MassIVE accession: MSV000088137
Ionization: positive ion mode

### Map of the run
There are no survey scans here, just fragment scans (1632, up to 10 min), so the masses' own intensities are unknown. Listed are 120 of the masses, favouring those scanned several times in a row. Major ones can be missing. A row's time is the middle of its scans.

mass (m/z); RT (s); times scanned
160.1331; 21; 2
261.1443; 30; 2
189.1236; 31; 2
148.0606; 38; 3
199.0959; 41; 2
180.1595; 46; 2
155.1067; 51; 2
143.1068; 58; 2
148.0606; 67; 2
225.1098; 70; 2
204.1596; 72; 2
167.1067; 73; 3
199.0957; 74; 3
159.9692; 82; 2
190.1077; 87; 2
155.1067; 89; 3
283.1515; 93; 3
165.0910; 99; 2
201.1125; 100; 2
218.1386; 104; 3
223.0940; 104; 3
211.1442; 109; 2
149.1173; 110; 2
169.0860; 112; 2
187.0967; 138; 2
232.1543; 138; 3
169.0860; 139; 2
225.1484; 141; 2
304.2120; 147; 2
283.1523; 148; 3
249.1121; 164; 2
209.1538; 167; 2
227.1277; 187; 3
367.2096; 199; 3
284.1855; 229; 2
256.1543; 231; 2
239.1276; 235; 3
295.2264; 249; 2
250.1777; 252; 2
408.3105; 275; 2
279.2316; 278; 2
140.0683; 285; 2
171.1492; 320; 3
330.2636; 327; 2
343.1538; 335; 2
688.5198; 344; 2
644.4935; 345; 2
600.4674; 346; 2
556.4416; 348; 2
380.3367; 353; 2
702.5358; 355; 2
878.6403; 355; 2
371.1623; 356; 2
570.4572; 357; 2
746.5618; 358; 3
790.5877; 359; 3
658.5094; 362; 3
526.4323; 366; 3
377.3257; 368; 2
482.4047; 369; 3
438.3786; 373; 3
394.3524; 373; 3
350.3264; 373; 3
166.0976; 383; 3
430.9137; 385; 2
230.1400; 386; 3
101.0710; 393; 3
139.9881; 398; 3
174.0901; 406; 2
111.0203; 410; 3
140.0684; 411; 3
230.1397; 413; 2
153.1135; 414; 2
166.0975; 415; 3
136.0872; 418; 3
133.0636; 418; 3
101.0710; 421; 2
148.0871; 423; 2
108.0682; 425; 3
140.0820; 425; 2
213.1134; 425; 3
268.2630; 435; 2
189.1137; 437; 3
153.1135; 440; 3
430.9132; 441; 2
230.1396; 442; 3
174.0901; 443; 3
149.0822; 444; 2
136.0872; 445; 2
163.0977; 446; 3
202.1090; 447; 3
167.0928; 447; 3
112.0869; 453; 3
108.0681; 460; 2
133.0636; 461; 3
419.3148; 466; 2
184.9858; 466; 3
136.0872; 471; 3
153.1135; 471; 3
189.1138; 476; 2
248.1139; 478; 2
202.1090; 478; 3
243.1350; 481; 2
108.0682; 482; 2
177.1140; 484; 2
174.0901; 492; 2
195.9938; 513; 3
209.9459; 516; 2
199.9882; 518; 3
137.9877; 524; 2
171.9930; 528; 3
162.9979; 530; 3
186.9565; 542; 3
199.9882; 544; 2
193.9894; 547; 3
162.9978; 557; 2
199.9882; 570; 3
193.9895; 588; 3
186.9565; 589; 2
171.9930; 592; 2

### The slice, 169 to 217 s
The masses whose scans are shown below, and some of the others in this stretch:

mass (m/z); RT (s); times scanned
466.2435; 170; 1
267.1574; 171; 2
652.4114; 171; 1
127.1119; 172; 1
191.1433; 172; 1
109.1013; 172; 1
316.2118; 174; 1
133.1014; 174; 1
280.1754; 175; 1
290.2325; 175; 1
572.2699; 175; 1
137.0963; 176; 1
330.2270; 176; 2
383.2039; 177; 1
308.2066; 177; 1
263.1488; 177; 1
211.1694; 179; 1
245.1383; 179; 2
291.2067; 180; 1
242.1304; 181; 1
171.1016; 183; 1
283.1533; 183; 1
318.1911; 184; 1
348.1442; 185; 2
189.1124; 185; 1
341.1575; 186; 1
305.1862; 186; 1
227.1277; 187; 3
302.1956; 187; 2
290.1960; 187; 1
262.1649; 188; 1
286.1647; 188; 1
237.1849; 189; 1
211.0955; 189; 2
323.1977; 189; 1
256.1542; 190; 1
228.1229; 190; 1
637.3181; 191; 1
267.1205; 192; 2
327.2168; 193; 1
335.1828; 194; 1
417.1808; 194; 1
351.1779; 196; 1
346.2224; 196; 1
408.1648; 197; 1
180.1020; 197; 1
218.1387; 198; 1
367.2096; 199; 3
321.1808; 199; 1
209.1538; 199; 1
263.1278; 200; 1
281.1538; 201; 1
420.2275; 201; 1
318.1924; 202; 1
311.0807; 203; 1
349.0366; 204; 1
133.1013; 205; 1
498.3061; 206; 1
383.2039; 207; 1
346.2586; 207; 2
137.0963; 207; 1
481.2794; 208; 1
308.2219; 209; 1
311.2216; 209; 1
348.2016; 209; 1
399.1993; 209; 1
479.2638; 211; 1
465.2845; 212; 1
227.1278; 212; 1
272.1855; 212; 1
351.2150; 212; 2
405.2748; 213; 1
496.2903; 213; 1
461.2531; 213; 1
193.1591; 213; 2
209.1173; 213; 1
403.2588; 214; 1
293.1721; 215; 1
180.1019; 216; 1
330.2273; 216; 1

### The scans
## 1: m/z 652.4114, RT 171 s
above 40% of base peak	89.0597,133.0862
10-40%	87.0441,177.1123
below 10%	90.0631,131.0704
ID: Level 3: C28H58O15 | [M+NH4]+ | HO-PEG14-OH or isomer | OCCOCCOCCOCCOCCOCCOCCOCCOCCOCCOCCOCCOCCOCCO.
Assigned peaks:
- m/z 87.0441 C4H7O2+
- m/z 89.0597 C4H9O2+
- m/z 131.0704 C6H11O3+
- m/z 133.0862 C6H13O3+
- m/z 177.1123 C8H17O4+

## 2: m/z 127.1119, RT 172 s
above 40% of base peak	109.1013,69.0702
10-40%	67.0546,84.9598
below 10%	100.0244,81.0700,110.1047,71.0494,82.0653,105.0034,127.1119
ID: The ion is C8H15O+. Estimated probability 1.00.
Ranked candidates for C8H14O [M+H]+:
- sulcatone, CC(=O)CCC=C(C)C 17%
- 5-Octen-2-one, CCC=CCCC(C)=O 5%
- 5-Methyl-5-hepten-2-one, CC=C(C)CCC(C)=O 5%
- something else 73%
Assigned peaks:
- m/z 67.0546 C5H7+ loss of C3H8O
- m/z 69.0702 C5H9+ loss of C3H6O
- m/z 71.0494 C4H7O+ loss of C4H8
- m/z 81.0700 C6H9+ loss of C2H6O
- m/z 109.1013 C8H13+ loss of H2O
- m/z 127.1119 C8H15O+ precursor

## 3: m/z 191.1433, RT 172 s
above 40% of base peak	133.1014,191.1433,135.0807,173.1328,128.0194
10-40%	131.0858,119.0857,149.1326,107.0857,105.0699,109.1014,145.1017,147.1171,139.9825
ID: The ion is C13H19O+. Estimated probability 1.00.
Assigned peaks:
- m/z 105.0699 C8H9+ loss of C5H10O
- m/z 107.0857 C8H11+ loss of C5H8O
- m/z 109.1014 C8H13+ loss of C5H6O
- m/z 119.0857 C9H11+ loss of C4H8O
- m/z 131.0858 C10H11+ loss of C3H8O
- m/z 133.1014 C10H13+ loss of C3H6O
- m/z 135.0807 C9H11O+ loss of C4H8
- m/z 145.1017 C11H13+ loss of C2H6O
- m/z 147.1171 C11H15+ loss of C2H4O
- m/z 149.1326 C11H17+ loss of C2H2O
- m/z 173.1328 C13H17+ loss of H2O
- m/z 191.1433 C13H19O+ precursor

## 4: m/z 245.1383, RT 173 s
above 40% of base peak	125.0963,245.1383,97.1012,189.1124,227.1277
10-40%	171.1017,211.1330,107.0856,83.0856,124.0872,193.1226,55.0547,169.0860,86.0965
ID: Precursor ion composition C12H21O5+; no structure assigned.
Assigned peaks:
- m/z 55.0547 C4H7+ loss of C8H14O5
- m/z 83.0856 C6H11+ loss of C6H10O5
- m/z 97.1012 C7H13+ loss of C5H8O5
- m/z 107.0856 C8H11+ loss of C4H10O5
- m/z 125.0963 C8H13O+ loss of C4H8O4
- m/z 169.0860 C9H13O3+ loss of C3H8O2
- m/z 171.1017 C9H15O3+ loss of C3H6O2
- m/z 189.1124 C9H17O4+ loss of C3H4O
- m/z 227.1277 C12H19O4+ loss of H2O
- m/z 245.1383 C12H21O5+ precursor

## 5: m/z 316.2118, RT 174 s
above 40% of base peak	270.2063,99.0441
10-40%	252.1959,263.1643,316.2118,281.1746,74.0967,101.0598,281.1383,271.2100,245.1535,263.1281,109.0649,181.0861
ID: The ion is C16H30NO5+. Estimated probability 0.99.
Assigned peaks:
- m/z 99.0441 C5H7O2+
- m/z 101.0598 C5H9O2+
- m/z 109.0649 C7H9O+
- m/z 245.1535 C16H21O2+
- m/z 252.1959 C15H26NO2+ loss of CH2O2 + H2O
- m/z 263.1643 C16H23O3+ loss of 2 H2O + NH3
- m/z 270.2063 C15H28NO3+ loss of CH2O2
- m/z 281.1746 C16H25O4+ loss of H2O + NH3
- m/z 316.2118 C16H30NO5+ precursor

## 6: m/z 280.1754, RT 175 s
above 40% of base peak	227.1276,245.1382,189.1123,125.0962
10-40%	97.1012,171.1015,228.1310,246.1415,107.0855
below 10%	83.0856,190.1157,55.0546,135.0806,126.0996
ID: Ion C12H26NO6+, likely [M+NH4]+ of C12H22O6; structure open. Estimated probability 1.00.
Assigned peaks:
- m/z 55.0546 C4H7+
- m/z 83.0856 C6H11+ loss of C6H15NO6
- m/z 97.1012 C7H13+ loss of C5H13NO6
- m/z 107.0855 C8H11+
- m/z 125.0962 C8H13O+
- m/z 135.0806 C9H11O+
- m/z 171.1015 C9H15O3+
- m/z 189.1123 C9H17O4+ loss of C3H9NO2
- m/z 227.1276 C12H19O4+ loss of 2 H2O + NH3
- m/z 245.1382 C12H21O5+ loss of H2O + NH3

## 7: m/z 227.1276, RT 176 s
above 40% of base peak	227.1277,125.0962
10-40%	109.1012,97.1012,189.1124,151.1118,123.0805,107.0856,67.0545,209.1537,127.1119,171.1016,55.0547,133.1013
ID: The ion is C12H19O4+. Possibly formed in the source. Estimated probability 0.99.
Assigned peaks:
- m/z 55.0547 C4H7+ loss of C8H12O4
- m/z 67.0545 C5H7+ loss of C7H12O4
- m/z 97.1012 C7H13+ loss of C5H6O4
- m/z 107.0856 C8H11+ loss of C4H8O4
- m/z 109.1012 C8H13+ loss of C4H6O4
- m/z 123.0805 C8H11O+ loss of C4H8O3
- m/z 125.0962 C8H13O+ loss of C4H6O3
- m/z 127.1119 C8H15O+ loss of C4H4O3
- m/z 133.1013 C10H13+ loss of C2H6O4
- m/z 151.1118 C10H15O+ loss of C2H4O3
- m/z 171.1016 C9H15O3+ loss of C3H4O
- m/z 189.1124 C9H17O4+ loss of C3H2
- m/z 227.1277 C12H19O4+ precursor

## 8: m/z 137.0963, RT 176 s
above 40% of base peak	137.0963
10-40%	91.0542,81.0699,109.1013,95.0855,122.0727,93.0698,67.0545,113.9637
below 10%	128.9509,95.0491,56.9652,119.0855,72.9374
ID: The ion is C9H13O+. Estimated probability 1.00.
Assigned peaks:
- m/z 67.0545 C5H7+ loss of C4H6O
- m/z 81.0699 C6H9+ loss of C3H4O
- m/z 91.0542 C7H7+ loss of C2H6O
- m/z 93.0698 C7H9+ loss of C2H4O
- m/z 95.0491 C6H7O+ loss of C3H6
- m/z 95.0855 C7H11+ loss of C2H2O
- m/z 109.1013 C8H13+ loss of CO
- m/z 119.0855 C9H11+ loss of H2O
- m/z 122.0727 C8H10O+•
- m/z 137.0963 C9H13O+ precursor

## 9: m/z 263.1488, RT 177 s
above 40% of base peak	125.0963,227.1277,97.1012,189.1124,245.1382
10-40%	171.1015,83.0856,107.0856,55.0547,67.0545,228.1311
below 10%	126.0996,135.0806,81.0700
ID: Comes out with scan 6, and the two masses fit one molecule, C12H22O6, as [M+NH4]+ there and [M+H]+ here. Tentative: MG 9:1;O2 (C12H22O6, [M+H]+). Only the carbons, unsaturation and extra oxygens of the chain are known.
Assigned peaks:
- m/z 55.0547 C4H7+
- m/z 67.0545 C5H7+ loss of C7H16O6
- m/z 81.0700 C6H9+ loss of C6H14O6
- m/z 83.0856 C6H11+ loss of C6H12O6
- m/z 97.1012 C7H13+ loss of C5H10O6
- m/z 107.0856 C8H11+
- m/z 125.0963 C8H13O+ loss of C4H10O5
- m/z 135.0806 C9H11O+
- m/z 171.1015 C9H15O3+ loss of C3H8O3
- m/z 189.1124 C9H17O4+ loss of C3H6O2
- m/z 227.1277 C12H19O4+ loss of 2 H2O
- m/z 245.1382 C12H21O5+ loss of H2O

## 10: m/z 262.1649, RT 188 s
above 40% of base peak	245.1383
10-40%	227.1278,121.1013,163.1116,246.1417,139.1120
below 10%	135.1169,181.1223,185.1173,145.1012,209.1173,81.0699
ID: The ion is C12H24NO5+. Estimated probability 1.00.
Assigned peaks:
- m/z 81.0699 C6H9+ loss of C6H15NO5
- m/z 121.1013 C9H13+
- m/z 135.1169 C10H15+
- m/z 139.1120 C9H15O+ loss of C3H9NO4
- m/z 145.1012 C11H13+
- m/z 163.1116 C11H15O+
- m/z 181.1223 C11H17O2+
- m/z 185.1173 C10H17O3+ loss of C2H7NO2
- m/z 209.1173 C12H17O3+ loss of 2 H2O + NH3
- m/z 227.1278 C12H19O4+ loss of H2O + NH3
- m/z 245.1383 C12H21O5+ loss of NH3

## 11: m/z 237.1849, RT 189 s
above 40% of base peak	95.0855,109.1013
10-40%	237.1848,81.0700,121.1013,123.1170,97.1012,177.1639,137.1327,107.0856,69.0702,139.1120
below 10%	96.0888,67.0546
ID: The ion is C15H25O2+. Estimated probability 1.00.
Assigned peaks:
- m/z 67.0546 C5H7+ loss of C10H18O2
- m/z 69.0702 C5H9+ loss of C10H16O2
- m/z 81.0700 C6H9+ loss of C9H16O2
- m/z 95.0855 C7H11+ loss of C8H14O2
- m/z 97.1012 C7H13+ loss of C8H12O2
- m/z 107.0856 C8H11+ loss of C7H14O2
- m/z 109.1013 C8H13+ loss of C7H12O2
- m/z 121.1013 C9H13+ loss of C6H12O2
- m/z 123.1170 C9H15+ loss of C6H10O2
- m/z 137.1327 C10H17+ loss of C5H8O2
- m/z 139.1120 C9H15O+ loss of C6H10O
- m/z 177.1639 C13H21+ loss of C2H4O2
- m/z 237.1848 C15H25O2+ precursor

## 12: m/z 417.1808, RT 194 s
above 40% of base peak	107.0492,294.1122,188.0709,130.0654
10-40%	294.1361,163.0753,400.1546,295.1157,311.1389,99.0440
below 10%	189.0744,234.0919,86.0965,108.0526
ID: Ion C25H25N2O4+, likely [M+H]+ of C25H24N2O4; structure open. Estimated probability 0.76.
Assigned peaks:
- m/z 86.0965 C5H12N+
- m/z 99.0440 C5H7O2+
- m/z 107.0492 C7H7O+
- m/z 130.0654 C9H8N+
- m/z 163.0753 C10H11O2+
- m/z 188.0709 C11H10NO2+
- m/z 234.0919 C16H12NO+ loss of C9H13NO3
- m/z 294.1122 C18H16NO3+ loss of C7H9NO
- m/z 294.1361 C18H18N2O2+•
- m/z 311.1389 C18H19N2O3+ loss of C7H6O
- m/z 400.1546 C25H22NO4+ loss of NH3

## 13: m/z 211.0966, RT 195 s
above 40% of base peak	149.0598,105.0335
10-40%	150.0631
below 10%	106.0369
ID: Ion C11H15O4+, likely [M+H]+ of C11H14O4; structure open. Estimated probability 1.00.
Ranked candidates for C11H14O4 [M+H]+:
- 2-(2-Hydroxyethoxy)ethyl benzoate, O=C(OCCOCCO)c1ccccc1 54%
- something else 46%
Assigned peaks:
- m/z 105.0335 C7H5O+ loss of C4H10O3
- m/z 149.0598 C9H9O2+ loss of C2H6O2

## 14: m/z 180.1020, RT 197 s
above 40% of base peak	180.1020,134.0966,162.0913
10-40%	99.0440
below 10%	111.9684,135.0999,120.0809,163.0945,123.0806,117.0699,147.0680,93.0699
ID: The ion is C10H14NO2+. Estimated probability 1.00.
Assigned peaks:
- m/z 93.0699 C7H9+ loss of C3H5NO2
- m/z 99.0440 C5H7O2+ loss of C5H7N
- m/z 117.0699 C9H9+ loss of CH5NO2
- m/z 120.0809 C8H10N+ loss of C2H4O2
- m/z 123.0806 C8H11O+ loss of C2H3NO
- m/z 134.0966 C9H12N+ loss of CH2O2
- m/z 162.0913 C10H12NO+ loss of H2O
- m/z 180.1020 C10H14NO2+ precursor

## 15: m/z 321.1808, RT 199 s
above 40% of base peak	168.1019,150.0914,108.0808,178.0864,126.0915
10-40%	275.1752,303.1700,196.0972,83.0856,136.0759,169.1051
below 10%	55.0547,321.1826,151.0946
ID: Ion C17H25N2O4+, likely [M+H]+ of C17H24N2O4; structure open. Estimated probability 0.92.
Assigned peaks:
- m/z 55.0547 C4H7+
- m/z 83.0856 C6H11+
- m/z 108.0808 C7H10N+
- m/z 126.0915 C7H12NO+ loss of C10H13NO3
- m/z 136.0759 C8H10NO+ loss of C9H15NO3
- m/z 150.0914 C9H12NO+ loss of C8H13NO3
- m/z 168.1019 C9H14NO2+ loss of C8H11NO2
- m/z 178.0864 C10H12NO2+ loss of C7H13NO2
- m/z 196.0972 C10H14NO3+ loss of C7H11NO
- m/z 275.1752 C16H23N2O2+ loss of CH2O2
- m/z 303.1700 C17H23N2O3+ loss of H2O
- m/z 321.1826 C17H25N2O4+ precursor

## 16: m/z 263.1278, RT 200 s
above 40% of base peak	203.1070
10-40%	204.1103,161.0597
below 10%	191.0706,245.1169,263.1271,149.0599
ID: The ion is C15H19O4+. Estimated probability 1.00.
Assigned peaks:
- m/z 149.0599 C9H9O2+ loss of C6H10O2
- m/z 161.0597 C10H9O2+ loss of C5H10O2
- m/z 191.0706 C11H11O3+ loss of C4H8O
- m/z 203.1070 C13H15O2+ loss of C2H4O2
- m/z 245.1169 C15H17O3+ loss of H2O
- m/z 263.1271 C15H19O4+ precursor

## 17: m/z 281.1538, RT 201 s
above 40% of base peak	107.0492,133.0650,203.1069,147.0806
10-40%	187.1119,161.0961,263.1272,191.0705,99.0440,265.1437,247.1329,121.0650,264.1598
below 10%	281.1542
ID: The ion is C19H21O2+. Estimated probability 0.98.
Assigned peaks:
- m/z 99.0440 C5H7O2+ loss of C14H14
- m/z 107.0492 C7H7O+ loss of C12H14O
- m/z 121.0650 C8H9O+ loss of C11H12O
- m/z 133.0650 C9H9O+ loss of C10H12O
- m/z 147.0806 C10H11O+ loss of C9H10O
- m/z 161.0961 C11H13O+ loss of C8H8O
- m/z 187.1119 C13H15O+ loss of C6H6O
- m/z 203.1069 C13H15O2+ loss of C6H6
- m/z 281.1542 C19H21O2+ precursor

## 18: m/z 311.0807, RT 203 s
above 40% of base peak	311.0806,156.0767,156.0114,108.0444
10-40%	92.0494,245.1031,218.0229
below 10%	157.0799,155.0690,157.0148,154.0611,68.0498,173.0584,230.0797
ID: Level 2: Sulfadimethoxine | C12H14N4O4S | [M+H]+ | COc1cc(NS(=O)(=O)c2ccc(N)cc2)nc(OC)n1 Could also be Sulfadoxine (COc1ncnc(NS(=O)(=O)c2ccc(N)cc2)c1OC).
Assigned peaks:
- m/z 68.0498 C4H6N+
- m/z 92.0494 C6H6N+
- m/z 108.0444 C6H6NO+
- m/z 154.0611 C6H8N3O2+ loss of C6H7NO2S
- m/z 156.0114 C6H6NO2S+ loss of C6H9N3O2
- m/z 156.0767 C6H10N3O2+ loss of C6H5NO2S
- m/z 218.0229 C6H8N3O4S+ loss of C6H7N
- m/z 245.1031 C12H13N4O2+ loss of H2O2S
- m/z 311.0806 C12H15N4O4S+ precursor

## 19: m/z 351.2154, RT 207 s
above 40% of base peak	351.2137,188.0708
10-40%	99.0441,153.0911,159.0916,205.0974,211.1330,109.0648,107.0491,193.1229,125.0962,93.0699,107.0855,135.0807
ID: Small ions: 159.0916 C10H11N2+, 153.0911 C9H13O2+, 135.0807 C9H11O+, 125.0962 C8H13O+, 109.0648 C7H9O+, 107.0855 C8H11+, 107.0491 C7H7O+, 99.0441 C5H7O2+, 93.0699 C7H9+.

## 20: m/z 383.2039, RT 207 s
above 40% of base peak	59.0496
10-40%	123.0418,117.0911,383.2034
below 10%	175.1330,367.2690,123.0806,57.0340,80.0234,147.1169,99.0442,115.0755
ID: Ion C18H32NaO7+, likely [M+Na]+ of C18H32O7; structure open. This ion alone may not settle the call. Estimated probability 0.75.
Assigned peaks:
- m/z 57.0340 C3H5O+
- m/z 59.0496 C3H7O+
- m/z 99.0442 C5H7O2+
- m/z 115.0755 C6H11O2+
- m/z 117.0911 C6H13O2+
- m/z 123.0418 C5H8NaO2+
- m/z 123.0806 C8H11O+
- m/z 147.1169 C11H15+
- m/z 175.1330 C9H19O3+
- m/z 383.2034 C18H32NaO7+ precursor

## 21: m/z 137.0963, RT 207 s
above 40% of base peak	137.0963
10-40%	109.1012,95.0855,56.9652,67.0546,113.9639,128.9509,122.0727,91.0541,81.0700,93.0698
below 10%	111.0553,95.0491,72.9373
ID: Ion C9H13O+, likely [M+H]+ of C9H12O; structure open. Estimated probability 0.89.
Assigned peaks:
- m/z 67.0546 C5H7+ loss of C4H6O
- m/z 81.0700 C6H9+ loss of C3H4O
- m/z 91.0541 C7H7+ loss of C2H6O
- m/z 93.0698 C7H9+ loss of C2H4O
- m/z 95.0491 C6H7O+ loss of C3H6
- m/z 95.0855 C7H11+ loss of C2H2O
- m/z 109.1012 C8H13+ loss of CO
- m/z 122.0727 C8H10O+•
- m/z 137.0963 C9H13O+ precursor

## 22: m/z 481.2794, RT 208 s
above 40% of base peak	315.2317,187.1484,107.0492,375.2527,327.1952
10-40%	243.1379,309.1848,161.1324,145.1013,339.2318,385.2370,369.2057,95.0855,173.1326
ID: Ion C26H41O8+, likely [M+H]+ of C26H40O8; structure open. Estimated probability 0.70.
Assigned peaks:
- m/z 95.0855 C7H11+
- m/z 107.0492 C7H7O+
- m/z 145.1013 C11H13+
- m/z 161.1324 C12H17+
- m/z 173.1326 C13H17+
- m/z 187.1484 C14H19+
- m/z 243.1379 C16H19O2+
- m/z 315.2317 C21H31O2+ loss of C5H10O6
- m/z 339.2318 C23H31O2+
- m/z 369.2057 C23H29O4+
- m/z 375.2527 C23H35O4+ loss of C3H6O4
- m/z 385.2370 C24H33O4+

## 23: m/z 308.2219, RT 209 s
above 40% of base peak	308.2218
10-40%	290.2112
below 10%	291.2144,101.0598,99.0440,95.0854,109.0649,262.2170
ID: The ion is C18H30NO3+. Estimated probability 1.00.
Assigned peaks:
- m/z 95.0854 C7H11+
- m/z 99.0440 C5H7O2+
- m/z 101.0598 C5H9O2+
- m/z 109.0649 C7H9O+ loss of C11H21NO2
- m/z 262.2170 C17H28NO+ loss of CH2O2
- m/z 290.2112 C18H28NO2+ loss of H2O
- m/z 308.2218 C18H30NO3+ precursor

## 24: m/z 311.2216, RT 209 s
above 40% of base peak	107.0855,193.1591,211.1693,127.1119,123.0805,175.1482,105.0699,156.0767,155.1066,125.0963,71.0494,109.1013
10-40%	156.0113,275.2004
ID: The ion is C18H31O4+. Estimated probability 1.00.
Assigned peaks:
- m/z 71.0494 C4H7O+
- m/z 105.0699 C8H9+
- m/z 107.0855 C8H11+
- m/z 109.1013 C8H13+
- m/z 123.0805 C8H11O+ loss of C10H20O3
- m/z 125.0963 C8H13O+ loss of C10H18O3
- m/z 127.1119 C8H15O+ loss of C10H16O3
- m/z 155.1066 C9H15O2+ loss of C9H16O2
- m/z 175.1482 C13H19+ loss of C5H12O4
- m/z 193.1591 C13H21O+ loss of C5H10O3
- m/z 211.1693 C13H23O2+ loss of C5H8O2
- m/z 275.2004 C18H27O2+ loss of 2 H2O

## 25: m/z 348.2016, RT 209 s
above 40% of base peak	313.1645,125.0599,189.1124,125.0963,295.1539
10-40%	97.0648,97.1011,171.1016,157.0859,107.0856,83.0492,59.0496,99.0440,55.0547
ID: Best ion formula, uncertain: C16H30NO7+.
Assigned peaks:
- m/z 55.0547 C4H7+
- m/z 59.0496 C3H7O+
- m/z 83.0492 C5H7O+
- m/z 97.0648 C6H9O+
- m/z 97.1011 C7H13+
- m/z 99.0440 C5H7O2+
- m/z 107.0856 C8H11+
- m/z 125.0599 C7H9O2+
- m/z 125.0963 C8H13O+
- m/z 157.0859 C8H13O3+ loss of C8H17NO4
- m/z 171.1016 C9H15O3+ loss of C7H15NO4
- m/z 189.1124 C9H17O4+ loss of C7H13NO3
- m/z 295.1539 C16H23O5+ loss of 2 H2O + NH3
- m/z 313.1645 C16H25O6+ loss of H2O + NH3

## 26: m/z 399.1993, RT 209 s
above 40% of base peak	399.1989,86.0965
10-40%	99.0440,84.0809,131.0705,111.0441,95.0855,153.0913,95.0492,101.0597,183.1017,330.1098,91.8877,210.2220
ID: Small ions: 153.0913 C9H13O2+, 131.0705 C6H11O3+, 111.0441 C6H7O2+, 101.0597 C5H9O2+, 99.0440 C5H7O2+, 95.0855 C7H11+, 95.0492 C6H7O+, 86.0965 C5H12N+, 84.0809 C5H10N+.

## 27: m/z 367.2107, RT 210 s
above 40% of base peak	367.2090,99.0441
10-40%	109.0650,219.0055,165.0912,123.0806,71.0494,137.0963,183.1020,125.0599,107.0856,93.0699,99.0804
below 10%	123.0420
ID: Best ion formula, uncertain: C18H32NaO6+. Estimated probability 0.64.
Assigned peaks:
- m/z 71.0494 C4H7O+
- m/z 93.0699 C7H9+
- m/z 99.0441 C5H7O2+
- m/z 99.0804 C6H11O+
- m/z 107.0856 C8H11+
- m/z 109.0650 C7H9O+
- m/z 123.0420 C5H8NaO2+
- m/z 123.0806 C8H11O+
- m/z 125.0599 C7H9O2+
- m/z 137.0963 C9H13O+
- m/z 165.0912 C10H13O2+
- m/z 183.1020 C10H15O3+ loss of C8H17NaO3
- m/z 367.2090 C18H32NaO6+ precursor

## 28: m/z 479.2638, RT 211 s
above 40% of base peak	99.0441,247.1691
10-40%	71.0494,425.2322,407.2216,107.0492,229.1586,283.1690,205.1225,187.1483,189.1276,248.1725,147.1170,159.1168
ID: The ion is C26H39O8+. Estimated probability 0.99.
Assigned peaks:
- m/z 71.0494 C4H7O+
- m/z 99.0441 C5H7O2+
- m/z 107.0492 C7H7O+
- m/z 147.1170 C11H15+
- m/z 159.1168 C12H15+
- m/z 187.1483 C14H19+
- m/z 189.1276 C13H17O+
- m/z 205.1225 C13H17O2+
- m/z 229.1586 C16H21O+
- m/z 247.1691 C16H23O2+
- m/z 283.1690 C19H23O2+ loss of C7H16O6
- m/z 407.2216 C26H31O4+
- m/z 425.2322 C26H33O5+ loss of 3 H2O

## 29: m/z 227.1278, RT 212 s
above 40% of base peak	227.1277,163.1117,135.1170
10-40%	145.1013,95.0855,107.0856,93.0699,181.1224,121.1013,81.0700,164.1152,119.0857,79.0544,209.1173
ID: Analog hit: Dodecanedioic acid | O=C(O)CCCCCCCCCCC(=O)O | [M+H]+ | delta -4.0313 | -H4. So [M+H]+ of C12H18O4. The formula is firmer than the structure.
Assigned peaks:
- m/z 79.0544 C6H7+ loss of C6H12O4
- m/z 81.0700 C6H9+ loss of C6H10O4
- m/z 93.0699 C7H9+ loss of C5H10O4
- m/z 95.0855 C7H11+ loss of C5H8O4
- m/z 107.0856 C8H11+ loss of C4H8O4
- m/z 119.0857 C9H11+ loss of C3H8O4
- m/z 121.1013 C9H13+ loss of C3H6O4
- m/z 135.1170 C10H15+ loss of C2H4O4
- m/z 145.1013 C11H13+
- m/z 163.1117 C11H15O+ loss of CH2O2 + H2O
- m/z 181.1224 C11H17O2+ loss of CH2O2
- m/z 209.1173 C12H17O3+ loss of H2O
- m/z 227.1277 C12H19O4+ precursor

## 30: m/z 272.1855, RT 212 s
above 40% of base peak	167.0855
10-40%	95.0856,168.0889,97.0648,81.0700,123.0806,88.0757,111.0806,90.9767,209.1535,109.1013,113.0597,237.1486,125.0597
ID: Best ion formula, uncertain: C14H26NO4+. Estimated probability 0.59.
Assigned peaks:
- m/z 81.0700 C6H9+ loss of C8H17NO4
- m/z 95.0856 C7H11+ loss of C7H15NO4
- m/z 97.0648 C6H9O+ loss of C8H17NO3
- m/z 109.1013 C8H13+ loss of C6H13NO4
- m/z 111.0806 C7H11O+ loss of C7H15NO3
- m/z 113.0597 C6H9O2+ loss of C8H17NO2
- m/z 123.0806 C8H11O+ loss of C6H15NO3
- m/z 125.0597 C7H9O2+ loss of C7H17NO2
- m/z 209.1535 C13H21O2+ loss of CH5NO2
- m/z 237.1486 C14H21O3+ loss of H2O + NH3

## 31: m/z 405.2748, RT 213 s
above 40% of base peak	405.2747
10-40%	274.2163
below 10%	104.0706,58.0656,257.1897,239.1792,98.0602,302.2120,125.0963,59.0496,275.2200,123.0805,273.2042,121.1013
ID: Ion C23H37N2O4+, likely [M+H]+ of C23H36N2O4; structure open. Estimated probability 0.81.
Assigned peaks:
- m/z 58.0656 C3H8N+
- m/z 59.0496 C3H7O+
- m/z 98.0602 C5H8NO+
- m/z 104.0706 C4H10NO2+
- m/z 121.1013 C9H13+
- m/z 123.0805 C8H11O+
- m/z 125.0963 C8H13O+
- m/z 239.1792 C18H23+ loss of C5H14N2O4
- m/z 257.1897 C18H25O+ loss of C5H12N2O3
- m/z 274.2163 C18H28NO+ loss of C5H9NO3
- m/z 302.2120 C19H28NO2+ loss of C4H9NO2
- m/z 405.2747 C23H37N2O4+ precursor

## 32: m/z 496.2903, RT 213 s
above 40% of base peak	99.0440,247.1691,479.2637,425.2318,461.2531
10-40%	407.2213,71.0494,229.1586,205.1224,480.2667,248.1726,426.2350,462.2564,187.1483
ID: Ion C26H42NO8+, likely [M+NH4]+ of C26H38O8; structure open. Estimated probability 0.98.
Assigned peaks:
- m/z 71.0494 C4H7O+
- m/z 99.0440 C5H7O2+
- m/z 187.1483 C14H19+
- m/z 205.1224 C13H17O2+
- m/z 229.1586 C16H21O+
- m/z 247.1691 C16H23O2+
- m/z 407.2213 C26H31O4+
- m/z 425.2318 C26H33O5+
- m/z 461.2531 C26H37O7+ loss of H2O + NH3
- m/z 479.2637 C26H39O8+ loss of NH3

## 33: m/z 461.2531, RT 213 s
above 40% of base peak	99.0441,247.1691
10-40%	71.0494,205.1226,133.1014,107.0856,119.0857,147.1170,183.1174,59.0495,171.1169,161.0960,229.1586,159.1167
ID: Comes out with scan 32, and together they fit one molecule, C26H38O8, as [M+NH4]+ there and [M+H-H2O]+ here. So this ion is probably C26H37O7+.
Assigned peaks:
- m/z 59.0495 C3H7O+
- m/z 71.0494 C4H7O+
- m/z 99.0441 C5H7O2+
- m/z 107.0856 C8H11+
- m/z 119.0857 C9H11+
- m/z 133.1014 C10H13+
- m/z 147.1170 C11H15+
- m/z 159.1167 C12H15+
- m/z 161.0960 C11H13O+
- m/z 171.1169 C13H15+
- m/z 183.1174 C14H15+
- m/z 205.1226 C13H17O2+
- m/z 229.1586 C16H21O+
- m/z 247.1691 C16H23O2+

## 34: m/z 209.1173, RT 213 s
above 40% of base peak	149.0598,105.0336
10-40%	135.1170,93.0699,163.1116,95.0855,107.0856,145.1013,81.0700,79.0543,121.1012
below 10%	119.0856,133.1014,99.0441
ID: Elutes with scan 29, and together they fit one molecule, C12H18O4, as [M+H]+ there and [M+H-H2O]+ here. That would make the ion C12H17O3+.
Assigned peaks:
- m/z 79.0543 C6H7+ loss of C6H10O3
- m/z 81.0700 C6H9+ loss of C6H8O3
- m/z 93.0699 C7H9+ loss of C5H8O3
- m/z 95.0855 C7H11+ loss of C5H6O3
- m/z 99.0441 C5H7O2+ loss of C7H10O
- m/z 105.0336 C7H5O+ loss of C5H12O2
- m/z 107.0856 C8H11+ loss of C4H6O3
- m/z 119.0856 C9H11+ loss of C3H6O3
- m/z 121.1012 C9H13+ loss of C3H4O3
- m/z 133.1014 C10H13+ loss of C2H4O3
- m/z 135.1170 C10H15+ loss of C2H2O3
- m/z 145.1013 C11H13+ loss of CH2O2 + H2O
- m/z 149.0598 C9H9O2+ loss of C3H8O
- m/z 163.1116 C11H15O+ loss of CH2O2

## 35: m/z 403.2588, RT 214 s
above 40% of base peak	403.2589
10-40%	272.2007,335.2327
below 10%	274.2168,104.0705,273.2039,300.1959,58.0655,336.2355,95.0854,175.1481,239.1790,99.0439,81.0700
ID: Tentatively Mandelicacidbenzylester, CC(C)(NC(=O)C1CCC2C3CCC4NC(=O)C=CC4(C)C3CCC12C)C(=O)O (C23H34N2O4, [M+H]+). Estimated probability 0.54.
Ranked candidates for C23H34N2O4 [M+H]+:
- Mandelicacidbenzylester, CC(C)(NC(=O)C1CCC2C3CCC4NC(=O)C=CC4(C)C3CCC12C)C(=O)O 54%
- something else 46%
Assigned peaks:
- m/z 58.0655 C3H8N+
- m/z 81.0700 C6H9+
- m/z 95.0854 C7H11+
- m/z 99.0439 C5H7O2+
- m/z 104.0705 C4H10NO2+
- m/z 175.1481 C13H19+
- m/z 239.1790 C18H23+ loss of C5H12N2O4
- m/z 272.2007 C18H26NO+ loss of C5H9NO3
- m/z 274.2168 C18H28NO+ loss of C5H7NO3
- m/z 300.1959 C19H26NO2+ loss of C4H9NO2
- m/z 335.2327 C19H31N2O3+ loss of C4H4O
- m/z 403.2589 C23H35N2O4+ precursor

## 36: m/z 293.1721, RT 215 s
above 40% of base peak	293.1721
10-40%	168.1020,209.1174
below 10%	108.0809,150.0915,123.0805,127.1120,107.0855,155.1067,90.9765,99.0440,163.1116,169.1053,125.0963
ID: Small ions: 155.1067 C9H15O2+, 127.1120 C8H15O+, 125.0963 C8H13O+, 123.0805 C8H11O+, 108.0809 C7H10N+, 107.0855 C8H11+, 99.0440 C5H7O2+.

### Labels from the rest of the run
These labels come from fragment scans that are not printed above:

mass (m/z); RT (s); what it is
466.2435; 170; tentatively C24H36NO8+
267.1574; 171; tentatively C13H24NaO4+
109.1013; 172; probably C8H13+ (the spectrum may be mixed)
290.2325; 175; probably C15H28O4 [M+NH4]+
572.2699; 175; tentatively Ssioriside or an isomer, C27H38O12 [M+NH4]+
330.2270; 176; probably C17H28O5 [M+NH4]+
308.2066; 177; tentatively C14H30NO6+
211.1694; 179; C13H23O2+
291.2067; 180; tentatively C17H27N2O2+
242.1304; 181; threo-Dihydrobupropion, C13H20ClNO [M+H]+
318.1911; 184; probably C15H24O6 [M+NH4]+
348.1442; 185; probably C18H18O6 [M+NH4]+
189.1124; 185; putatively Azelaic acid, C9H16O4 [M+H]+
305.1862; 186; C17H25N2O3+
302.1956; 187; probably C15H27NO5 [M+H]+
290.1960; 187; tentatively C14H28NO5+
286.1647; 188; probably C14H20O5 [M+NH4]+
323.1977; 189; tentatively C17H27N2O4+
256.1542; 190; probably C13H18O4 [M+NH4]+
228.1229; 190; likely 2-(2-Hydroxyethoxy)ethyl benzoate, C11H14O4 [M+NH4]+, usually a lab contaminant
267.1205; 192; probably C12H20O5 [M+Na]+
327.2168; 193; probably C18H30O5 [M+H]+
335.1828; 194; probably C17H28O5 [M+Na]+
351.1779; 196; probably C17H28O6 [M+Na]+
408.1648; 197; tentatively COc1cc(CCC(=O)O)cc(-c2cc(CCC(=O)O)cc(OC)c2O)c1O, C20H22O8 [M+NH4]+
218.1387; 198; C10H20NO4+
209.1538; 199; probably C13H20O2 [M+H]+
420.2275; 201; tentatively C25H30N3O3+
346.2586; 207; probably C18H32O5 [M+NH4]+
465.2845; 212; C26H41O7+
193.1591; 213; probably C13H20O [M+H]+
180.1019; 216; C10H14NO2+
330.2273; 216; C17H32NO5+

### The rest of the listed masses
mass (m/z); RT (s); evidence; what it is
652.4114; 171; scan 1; tentatively HO-PEG14-OH or an isomer, C28H58O15 [M+NH4]+, usually a lab contaminant
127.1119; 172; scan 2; C8H15O+
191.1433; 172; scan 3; C13H19O+
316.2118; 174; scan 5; C16H30NO5+
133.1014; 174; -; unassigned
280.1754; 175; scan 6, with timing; probably [M+NH4]+ of the molecule that gives 263.1488 (tentatively MG 9:1;O2 or an isomer)
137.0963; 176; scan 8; C9H13O+
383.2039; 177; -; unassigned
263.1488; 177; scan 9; tentatively MG 9:1;O2 or an isomer, C12H22O6 [M+H]+
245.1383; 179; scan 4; C12H21O5+
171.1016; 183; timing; probably [M+H-H2O]+ of the molecule that gives 189.1124 (putatively Azelaic acid)
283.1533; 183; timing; probably [M+H-H2O]+ of the molecule that gives 318.1911 (C15H24O6)
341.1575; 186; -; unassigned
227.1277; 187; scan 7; C12H19O4+
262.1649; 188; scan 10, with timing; probably [M+NH4]+ of the molecule that gives 267.1205 (C12H20O5)
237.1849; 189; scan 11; C15H25O2+
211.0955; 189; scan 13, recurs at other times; probably C11H14O4 [M+H]+ (perhaps background, or a peak's tail)
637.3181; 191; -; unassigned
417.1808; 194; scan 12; probably C25H24N2O4 [M+H]+
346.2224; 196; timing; probably [M+NH4]+ of the molecule that gives 351.1779 (C17H28O6)
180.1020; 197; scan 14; C10H14NO2+
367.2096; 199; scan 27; tentatively C18H32NaO6+
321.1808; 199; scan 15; probably C17H24N2O4 [M+H]+
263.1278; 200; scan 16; C15H19O4+
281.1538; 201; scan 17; C19H21O2+
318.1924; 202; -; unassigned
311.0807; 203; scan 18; putatively Sulfadimethoxine or an isomer, C12H14N4O4S [M+H]+, often an added standard
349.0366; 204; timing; probably [M+K]+ of the molecule that gives 311.0807 (putatively Sulfadimethoxine or an isomer), often an added standard
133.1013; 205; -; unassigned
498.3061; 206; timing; probably [M+NH4]+ of the molecule that gives 481.2794 (C26H40O8)
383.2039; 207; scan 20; probably C18H32O7 [M+Na]+
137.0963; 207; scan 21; probably C9H12O [M+H]+
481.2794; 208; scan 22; probably C26H40O8 [M+H]+
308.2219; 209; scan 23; C18H30NO3+
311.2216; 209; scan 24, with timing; probably [M+H-H2O]+ of the molecule that gives 346.2586 (C18H32O5)
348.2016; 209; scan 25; tentatively C16H30NO7+
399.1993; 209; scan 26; unassigned
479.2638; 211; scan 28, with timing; probably [M+H]+ of the molecule that gives 496.2903 (C26H38O8)
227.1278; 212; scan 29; probably C12H18O4 [M+H]+
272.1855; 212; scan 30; tentatively C14H26NO4+
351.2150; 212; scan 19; unassigned
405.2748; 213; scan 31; probably C23H36N2O4 [M+H]+
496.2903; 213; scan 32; probably C26H38O8 [M+NH4]+
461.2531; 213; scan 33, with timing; probably [M+H-H2O]+ of the molecule that gives 496.2903 (C26H38O8)
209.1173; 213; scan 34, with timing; probably [M+H-H2O]+ of the molecule that gives 227.1278 (C12H18O4)
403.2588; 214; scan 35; tentatively Mandelicacidbenzylester, C23H34N2O4 [M+H]+
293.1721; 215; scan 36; unassigned

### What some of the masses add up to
- At 177 s, 2 masses probably come from one molecule, tentatively MG 9:1;O2 or an isomer (C12H22O6): 263.1488 [M+H]+ and 280.1754 [M+NH4]+.
- At 184 s, 2 masses probably come from one molecule, C15H24O6: 318.1911 [M+NH4]+ and 283.1533 [M+H-H2O]+.
- At 185 s, 2 masses probably come from one molecule, putatively Azelaic acid (C9H16O4): 189.1124 [M+H]+ and 171.1016 [M+H-H2O]+.
- At 192 s, 2 masses probably come from one molecule, C12H20O5: 267.1205 [M+Na]+ and 262.1649 [M+NH4]+.
- At 196 s, 2 masses probably come from one molecule, C17H28O6: 351.1779 [M+Na]+ and 346.2224 [M+NH4]+.
- At 203 s, 2 masses probably come from one molecule, putatively Sulfadimethoxine or an isomer (C12H14N4O4S), often an added standard: 311.0807 [M+H]+ and 349.0366 [M+K]+.
- At 207 s, 2 masses probably come from one molecule, C18H32O5: 346.2586 [M+NH4]+ and 311.2216 [M+H-H2O]+.
- At 208 s, 2 masses probably come from one molecule, C26H40O8: 481.2794 [M+H]+ and 498.3061 [M+NH4]+.
- At 212 s, 2 masses probably come from one molecule, C12H18O4: 227.1278 [M+H]+ and 209.1173 [M+H-H2O]+.
- At 213 s, 3 masses probably come from one molecule, C26H38O8: 496.2903 [M+NH4]+, 479.2638 [M+H]+ and 461.2531 [M+H-H2O]+.